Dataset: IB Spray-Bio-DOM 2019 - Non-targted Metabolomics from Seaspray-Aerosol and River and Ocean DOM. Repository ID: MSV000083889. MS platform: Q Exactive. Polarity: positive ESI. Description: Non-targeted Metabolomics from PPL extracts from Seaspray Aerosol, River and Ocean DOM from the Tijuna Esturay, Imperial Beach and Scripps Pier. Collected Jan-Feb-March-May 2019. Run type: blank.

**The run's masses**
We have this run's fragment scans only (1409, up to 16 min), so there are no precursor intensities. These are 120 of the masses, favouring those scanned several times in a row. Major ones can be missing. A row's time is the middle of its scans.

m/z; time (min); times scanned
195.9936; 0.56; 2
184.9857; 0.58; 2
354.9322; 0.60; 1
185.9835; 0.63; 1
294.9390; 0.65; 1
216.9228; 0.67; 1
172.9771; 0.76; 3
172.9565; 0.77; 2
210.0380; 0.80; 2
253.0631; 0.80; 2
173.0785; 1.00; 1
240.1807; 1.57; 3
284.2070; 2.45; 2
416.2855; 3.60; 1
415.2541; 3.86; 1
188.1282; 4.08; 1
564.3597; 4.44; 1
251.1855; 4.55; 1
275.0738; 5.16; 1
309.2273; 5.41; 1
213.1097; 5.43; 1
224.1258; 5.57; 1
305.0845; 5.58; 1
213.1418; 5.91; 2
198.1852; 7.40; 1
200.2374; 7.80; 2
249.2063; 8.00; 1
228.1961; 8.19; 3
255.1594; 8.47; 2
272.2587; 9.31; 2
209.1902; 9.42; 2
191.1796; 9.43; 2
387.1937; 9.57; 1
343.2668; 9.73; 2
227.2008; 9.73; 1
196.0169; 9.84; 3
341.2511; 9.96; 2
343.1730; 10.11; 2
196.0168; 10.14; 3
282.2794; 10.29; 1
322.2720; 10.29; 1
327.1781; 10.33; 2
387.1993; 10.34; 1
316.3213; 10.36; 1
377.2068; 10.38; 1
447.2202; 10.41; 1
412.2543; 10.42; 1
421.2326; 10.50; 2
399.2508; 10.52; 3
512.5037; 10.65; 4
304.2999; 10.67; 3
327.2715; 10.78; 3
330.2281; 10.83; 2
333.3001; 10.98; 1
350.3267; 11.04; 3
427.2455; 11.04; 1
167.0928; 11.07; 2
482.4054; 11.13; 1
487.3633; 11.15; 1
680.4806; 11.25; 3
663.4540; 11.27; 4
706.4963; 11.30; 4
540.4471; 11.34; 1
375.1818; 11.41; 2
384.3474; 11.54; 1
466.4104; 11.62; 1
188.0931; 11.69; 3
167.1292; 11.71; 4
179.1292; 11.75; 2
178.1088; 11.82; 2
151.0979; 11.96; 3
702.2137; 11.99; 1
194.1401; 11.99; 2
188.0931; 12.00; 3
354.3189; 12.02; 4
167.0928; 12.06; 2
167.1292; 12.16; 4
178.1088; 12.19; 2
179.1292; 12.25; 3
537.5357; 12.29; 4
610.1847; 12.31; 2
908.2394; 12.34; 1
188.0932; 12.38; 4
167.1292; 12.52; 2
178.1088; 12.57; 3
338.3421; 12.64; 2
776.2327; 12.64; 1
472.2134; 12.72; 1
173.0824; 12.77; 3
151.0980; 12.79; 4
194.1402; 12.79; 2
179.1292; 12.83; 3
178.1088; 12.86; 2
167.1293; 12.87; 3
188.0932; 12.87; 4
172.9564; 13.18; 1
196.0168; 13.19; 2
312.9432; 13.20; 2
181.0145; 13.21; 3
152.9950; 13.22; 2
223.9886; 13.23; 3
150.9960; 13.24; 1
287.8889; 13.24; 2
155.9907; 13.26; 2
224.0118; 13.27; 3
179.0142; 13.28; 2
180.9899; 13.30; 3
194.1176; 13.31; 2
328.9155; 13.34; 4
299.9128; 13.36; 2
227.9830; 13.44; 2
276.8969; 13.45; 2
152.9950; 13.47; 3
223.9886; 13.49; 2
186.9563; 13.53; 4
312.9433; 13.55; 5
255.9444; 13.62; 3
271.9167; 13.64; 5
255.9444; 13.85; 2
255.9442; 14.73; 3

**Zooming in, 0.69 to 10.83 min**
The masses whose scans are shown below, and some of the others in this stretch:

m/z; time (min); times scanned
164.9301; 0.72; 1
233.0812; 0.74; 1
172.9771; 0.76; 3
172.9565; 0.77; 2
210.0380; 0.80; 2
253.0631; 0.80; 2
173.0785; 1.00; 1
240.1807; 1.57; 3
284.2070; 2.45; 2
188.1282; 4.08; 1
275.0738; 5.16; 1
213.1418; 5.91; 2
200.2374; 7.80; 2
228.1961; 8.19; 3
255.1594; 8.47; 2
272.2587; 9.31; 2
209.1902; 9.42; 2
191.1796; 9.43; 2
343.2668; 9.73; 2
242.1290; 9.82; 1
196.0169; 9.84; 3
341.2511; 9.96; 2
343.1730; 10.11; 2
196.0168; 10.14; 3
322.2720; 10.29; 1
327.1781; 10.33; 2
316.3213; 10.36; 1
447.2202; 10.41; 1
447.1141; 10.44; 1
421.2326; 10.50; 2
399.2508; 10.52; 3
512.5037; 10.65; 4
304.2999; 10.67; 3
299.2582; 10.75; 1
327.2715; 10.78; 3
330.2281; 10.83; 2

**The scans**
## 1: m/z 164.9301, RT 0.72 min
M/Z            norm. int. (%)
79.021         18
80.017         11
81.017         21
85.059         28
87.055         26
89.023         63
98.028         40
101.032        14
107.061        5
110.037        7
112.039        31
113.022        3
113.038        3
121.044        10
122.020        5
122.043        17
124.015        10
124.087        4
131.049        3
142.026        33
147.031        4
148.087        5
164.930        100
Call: No confident match or formula.

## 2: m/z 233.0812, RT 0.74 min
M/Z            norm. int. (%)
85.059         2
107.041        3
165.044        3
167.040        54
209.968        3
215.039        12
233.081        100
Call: Best ion formula, uncertain: C13H13O4+. This ion alone may not settle the call.

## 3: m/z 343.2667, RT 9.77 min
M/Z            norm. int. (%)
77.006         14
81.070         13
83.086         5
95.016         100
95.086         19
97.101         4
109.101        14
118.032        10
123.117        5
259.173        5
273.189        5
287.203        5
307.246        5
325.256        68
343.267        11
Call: Best ion formula, uncertain: C20H39O2S+.
Peak formulas, by exact mass: m/z 77.006 C2H5OS+; m/z 81.070 C6H9+; m/z 83.086 C6H11+; m/z 95.016 C2H7O2S+; m/z 95.086 C7H11+; m/z 97.101 C7H13+; m/z 109.101 C8H13+; m/z 123.117 C9H15+; m/z 259.173 C14H27O2S+; m/z 273.189 C15H29O2S+; m/z 287.203 C16H31O2S+; m/z 307.246 C20H35S+; m/z 325.256 C20H37OS+; m/z 343.267 C20H39O2S+ precursor

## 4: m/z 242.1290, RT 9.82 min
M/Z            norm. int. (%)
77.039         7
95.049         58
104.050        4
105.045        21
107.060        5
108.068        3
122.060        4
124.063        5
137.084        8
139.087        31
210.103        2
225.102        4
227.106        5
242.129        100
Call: Ion C14H16N3O+, likely [M+H]+ of C14H15N3O; structure open. Class: Benzene and substituted derivatives.
Candidates for C14H15N3O [M+H]+, with the chance of each: 2-methoxy-5-methyl-4-phenyldiazenylaniline, COc1cc(N=Nc2ccccc2)c(C)cc1N (46%); 5-methoxy-2-methyl-4-phenyldiazenylaniline, COc1cc(N)c(C)cc1N=Nc1ccccc1 (9%); 5-methoxy-2-methyl-3-phenyldiazenylaniline, COc1cc(N)c(C)c(N=Nc2ccccc2)c1 (4%); none of these (41%)
Peak formulas, by exact mass: m/z 77.039 C6H5+; m/z 95.049 C6H7O+; m/z 104.050 C7H6N+; m/z 105.045 C6H5N2+; m/z 107.060 C6H7N2+; m/z 122.060 C7H8NO+; m/z 137.084 C8H11NO+•; m/z 139.087 C7H11N2O+; m/z 210.103 C13H12N3+; m/z 225.102 C14H13N2O+; m/z 242.129 C14H16N3O+ precursor

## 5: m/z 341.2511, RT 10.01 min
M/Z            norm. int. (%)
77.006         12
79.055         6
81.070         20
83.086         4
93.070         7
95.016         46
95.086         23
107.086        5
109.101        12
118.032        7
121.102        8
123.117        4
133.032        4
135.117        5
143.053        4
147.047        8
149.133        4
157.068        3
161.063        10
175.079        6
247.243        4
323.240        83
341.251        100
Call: Formula only (level 4): ion C20H37O2S+; adduct uncertain.
Peak formulas, by exact mass: m/z 77.006 C2H5OS+; m/z 79.055 C6H7+; m/z 81.070 C6H9+; m/z 83.086 C6H11+; m/z 93.070 C7H9+; m/z 95.016 C2H7O2S+; m/z 95.086 C7H11+; m/z 107.086 C8H11+; m/z 109.101 C8H13+; m/z 121.102 C9H13+; m/z 123.117 C9H15+; m/z 133.032 C5H9O2S+; m/z 135.117 C10H15+; m/z 143.053 C7H11OS+; m/z 147.047 C6H11O2S+; m/z 149.133 C11H17+; m/z 157.068 C8H13OS+; m/z 161.063 C7H13O2S+; m/z 175.079 C8H15O2S+; m/z 247.243 C18H31+; m/z 323.240 C20H35OS+; m/z 341.251 C20H37O2S+ precursor

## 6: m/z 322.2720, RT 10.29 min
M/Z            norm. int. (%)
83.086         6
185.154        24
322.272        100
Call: Ion formula C18H37NNaO2+; adduct and structure open. This ion alone may not settle the call.
Peak formulas, by exact mass: m/z 83.086 C6H11+; m/z 185.154 C11H21O2+; m/z 322.272 C18H37NNaO2+ precursor

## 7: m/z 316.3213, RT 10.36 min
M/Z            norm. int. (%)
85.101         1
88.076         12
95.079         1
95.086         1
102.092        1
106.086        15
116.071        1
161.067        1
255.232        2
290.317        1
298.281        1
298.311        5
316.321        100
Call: Ion formula C19H42NO2+; adduct and structure open.
Peak formulas, by exact mass: m/z 85.101 C6H13+; m/z 95.086 C7H11+; m/z 298.311 C19H40NO+; m/z 316.321 C19H42NO2+ precursor

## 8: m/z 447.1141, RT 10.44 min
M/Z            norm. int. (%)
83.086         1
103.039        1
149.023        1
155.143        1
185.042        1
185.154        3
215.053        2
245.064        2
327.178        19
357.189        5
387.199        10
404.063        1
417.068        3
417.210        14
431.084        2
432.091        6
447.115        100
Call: No confident match or formula.

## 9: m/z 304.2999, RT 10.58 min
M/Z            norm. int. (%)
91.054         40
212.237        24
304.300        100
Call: [M]+ of C21H38N: Benzododecinium, CCCCCCCCCCCC[N+](C)(C)Cc1ccccc1, or an isomer much like it. Class: Benzene and substituted derivatives.
Candidates for C21H38N [M]+, with the chance of each: Benzododecinium, CCCCCCCCCCCC[N+](C)(C)Cc1ccccc1 (49%); none of these (51%)
Peak formulas, by exact mass: m/z 91.054 C7H7+; m/z 212.237 C14H30N+; m/z 304.300 C21H38N+ precursor

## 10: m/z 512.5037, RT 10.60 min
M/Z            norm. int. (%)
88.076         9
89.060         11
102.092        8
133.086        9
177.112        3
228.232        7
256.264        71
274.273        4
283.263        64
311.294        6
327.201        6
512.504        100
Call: Ion formula C32H66NO3+; adduct and structure open.
Peak formulas, by exact mass: m/z 88.076 C4H10NO+; m/z 102.092 C5H12NO+; m/z 228.232 C14H30NO+; m/z 256.264 C16H34NO+; m/z 283.263 C18H35O2+; m/z 311.294 C20H39O2+; m/z 512.504 C32H66NO3+ precursor

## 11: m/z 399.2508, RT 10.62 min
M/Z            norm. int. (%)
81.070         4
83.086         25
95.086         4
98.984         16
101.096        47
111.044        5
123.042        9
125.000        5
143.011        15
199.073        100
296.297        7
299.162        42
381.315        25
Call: Tentative: Tri(butoxyethyl)phosphate (C18H39O7P, [M+H]+), CCCCOCCOP(=O)(OCCOCCCC)OCCOCCCC, or a close isomer.
Peak formulas, by exact mass: m/z 83.086 C6H11+; m/z 98.984 H4O4P+; m/z 101.096 C6H13O+; m/z 125.000 C2H6O4P+; m/z 143.011 C2H8O5P+; m/z 199.073 C6H16O5P+; m/z 299.162 C12H28O6P+

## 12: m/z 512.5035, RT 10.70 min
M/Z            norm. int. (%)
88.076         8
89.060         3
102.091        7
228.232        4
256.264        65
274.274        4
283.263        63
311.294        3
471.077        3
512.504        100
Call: Ion formula C32H66NO3+; adduct and structure open.
Peak formulas, by exact mass: m/z 88.076 C4H10NO+; m/z 102.091 C5H12NO+; m/z 228.232 C14H30NO+; m/z 256.264 C16H34NO+; m/z 274.274 C16H36NO2+; m/z 283.263 C18H35O2+; m/z 311.294 C20H39O2+; m/z 512.504 C32H66NO3+ precursor

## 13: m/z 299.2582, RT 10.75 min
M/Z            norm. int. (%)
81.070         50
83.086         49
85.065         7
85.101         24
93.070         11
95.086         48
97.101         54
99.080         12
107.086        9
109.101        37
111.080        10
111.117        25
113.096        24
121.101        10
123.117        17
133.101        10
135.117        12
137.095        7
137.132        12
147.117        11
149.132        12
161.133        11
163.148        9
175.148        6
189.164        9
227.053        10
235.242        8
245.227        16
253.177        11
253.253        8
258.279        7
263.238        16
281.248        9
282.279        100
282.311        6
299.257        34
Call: Ion C18H35O3+, likely [M+H]+ of C18H34O3; structure open. Class: Fatty Acyls.
Candidates for C18H34O3 [M+H]+, with the chance of each: 9-Oxooctadecanoic acid, CCCCCCCCCC(=O)CCCCCCCC(=O)O (46%); 10-Oxooctadecanoic acid, CCCCCCCCC(=O)CCCCCCCCC(=O)O (5%); FA 18:1+1O, CCCCCCCCC1OC1CCCCCCCC(=O)O (4%); none of these (45%)
Peak formulas, by exact mass: m/z 81.070 C6H9+; m/z 83.086 C6H11+; m/z 85.065 C5H9O+; m/z 85.101 C6H13+; m/z 93.070 C7H9+; m/z 95.086 C7H11+; m/z 97.101 C7H13+; m/z 99.080 C6H11O+; m/z 107.086 C8H11+; m/z 109.101 C8H13+; m/z 111.080 C7H11O+; m/z 111.117 C8H15+; m/z 113.096 C7H13O+; m/z 121.101 C9H13+; m/z 123.117 C9H15+; m/z 133.101 C10H13+; m/z 135.117 C10H15+; m/z 137.095 C9H13O+; m/z 137.132 C10H17+; m/z 147.117 C11H15+; m/z 149.132 C11H17+; m/z 161.133 C12H17+; m/z 163.148 C12H19+; m/z 235.242 C17H31+; m/z 245.227 C18H29+; m/z 253.253 C17H33O+; m/z 263.238 C18H31O+; m/z 281.248 C18H33O2+; m/z 299.257 C18H35O3+ precursor

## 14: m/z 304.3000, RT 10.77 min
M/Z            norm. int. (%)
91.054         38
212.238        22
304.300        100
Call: [M]+ of C21H38N: Benzododecinium, CCCCCCCCCCCC[N+](C)(C)Cc1ccccc1, or an isomer much like it.
Candidates for C21H38N [M]+, with the chance of each: Benzododecinium, CCCCCCCCCCCC[N+](C)(C)Cc1ccccc1 (49%); none of these (51%)
Peak formulas, by exact mass: m/z 91.054 C7H7+; m/z 212.238 C14H30N+; m/z 304.300 C21H38N+ precursor

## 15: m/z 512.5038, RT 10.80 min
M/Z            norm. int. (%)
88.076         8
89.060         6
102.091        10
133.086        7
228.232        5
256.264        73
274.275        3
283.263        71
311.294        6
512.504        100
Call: Ion formula C32H66NO3+; adduct and structure open.
Peak formulas, by exact mass: m/z 88.076 C4H10NO+; m/z 102.091 C5H12NO+; m/z 228.232 C14H30NO+; m/z 256.264 C16H34NO+; m/z 274.275 C16H36NO2+; m/z 283.263 C18H35O2+; m/z 311.294 C20H39O2+; m/z 512.504 C32H66NO3+ precursor

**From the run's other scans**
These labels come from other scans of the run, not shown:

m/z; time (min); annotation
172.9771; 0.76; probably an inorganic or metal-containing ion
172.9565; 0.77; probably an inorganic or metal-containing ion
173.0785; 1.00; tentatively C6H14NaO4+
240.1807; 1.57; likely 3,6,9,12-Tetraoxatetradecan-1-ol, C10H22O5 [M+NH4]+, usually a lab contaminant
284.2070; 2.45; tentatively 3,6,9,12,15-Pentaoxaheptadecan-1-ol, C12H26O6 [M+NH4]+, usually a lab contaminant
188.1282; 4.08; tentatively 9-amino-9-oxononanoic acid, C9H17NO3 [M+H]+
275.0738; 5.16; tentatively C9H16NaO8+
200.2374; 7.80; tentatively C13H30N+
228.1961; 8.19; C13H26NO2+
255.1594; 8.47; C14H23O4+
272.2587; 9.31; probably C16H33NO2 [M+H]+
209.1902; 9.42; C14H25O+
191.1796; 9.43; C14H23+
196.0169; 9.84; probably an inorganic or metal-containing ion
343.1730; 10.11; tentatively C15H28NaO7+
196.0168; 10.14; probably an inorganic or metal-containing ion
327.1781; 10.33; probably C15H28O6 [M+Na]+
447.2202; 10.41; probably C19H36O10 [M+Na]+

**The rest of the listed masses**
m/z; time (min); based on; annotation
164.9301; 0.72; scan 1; no label
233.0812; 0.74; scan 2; tentatively C13H13O4+
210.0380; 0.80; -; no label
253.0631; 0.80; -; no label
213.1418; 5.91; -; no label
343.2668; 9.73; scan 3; tentatively C20H39O2S+
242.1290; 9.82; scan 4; probably C14H15N3O [M+H]+
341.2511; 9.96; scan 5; C20H37O2S+
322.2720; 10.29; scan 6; probably C18H37NNaO2+
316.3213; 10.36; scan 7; C19H42NO2+
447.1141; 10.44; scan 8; no label
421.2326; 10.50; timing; probably [M+Na]+ of the molecule that gives 399.2508 (tentatively Tri(butoxyethyl)phosphate or an isomer), usually a lab contaminant
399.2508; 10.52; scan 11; tentatively Tri(butoxyethyl)phosphate or an isomer, C18H39O7P [M+H]+, usually a lab contaminant
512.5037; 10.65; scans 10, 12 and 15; C32H66NO3+
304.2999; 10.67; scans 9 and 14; Benzododecinium or an isomer, C21H38N [M]+, usually a lab contaminant
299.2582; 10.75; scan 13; probably C18H34O3 [M+H]+
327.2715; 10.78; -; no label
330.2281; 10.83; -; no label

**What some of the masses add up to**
- At 10.52 min, 2 masses probably come from one molecule, tentatively Tri(butoxyethyl)phosphate or an isomer (C18H39O7P), usually a lab contaminant: 399.2508 [M+H]+ and 421.2326 [M+Na]+.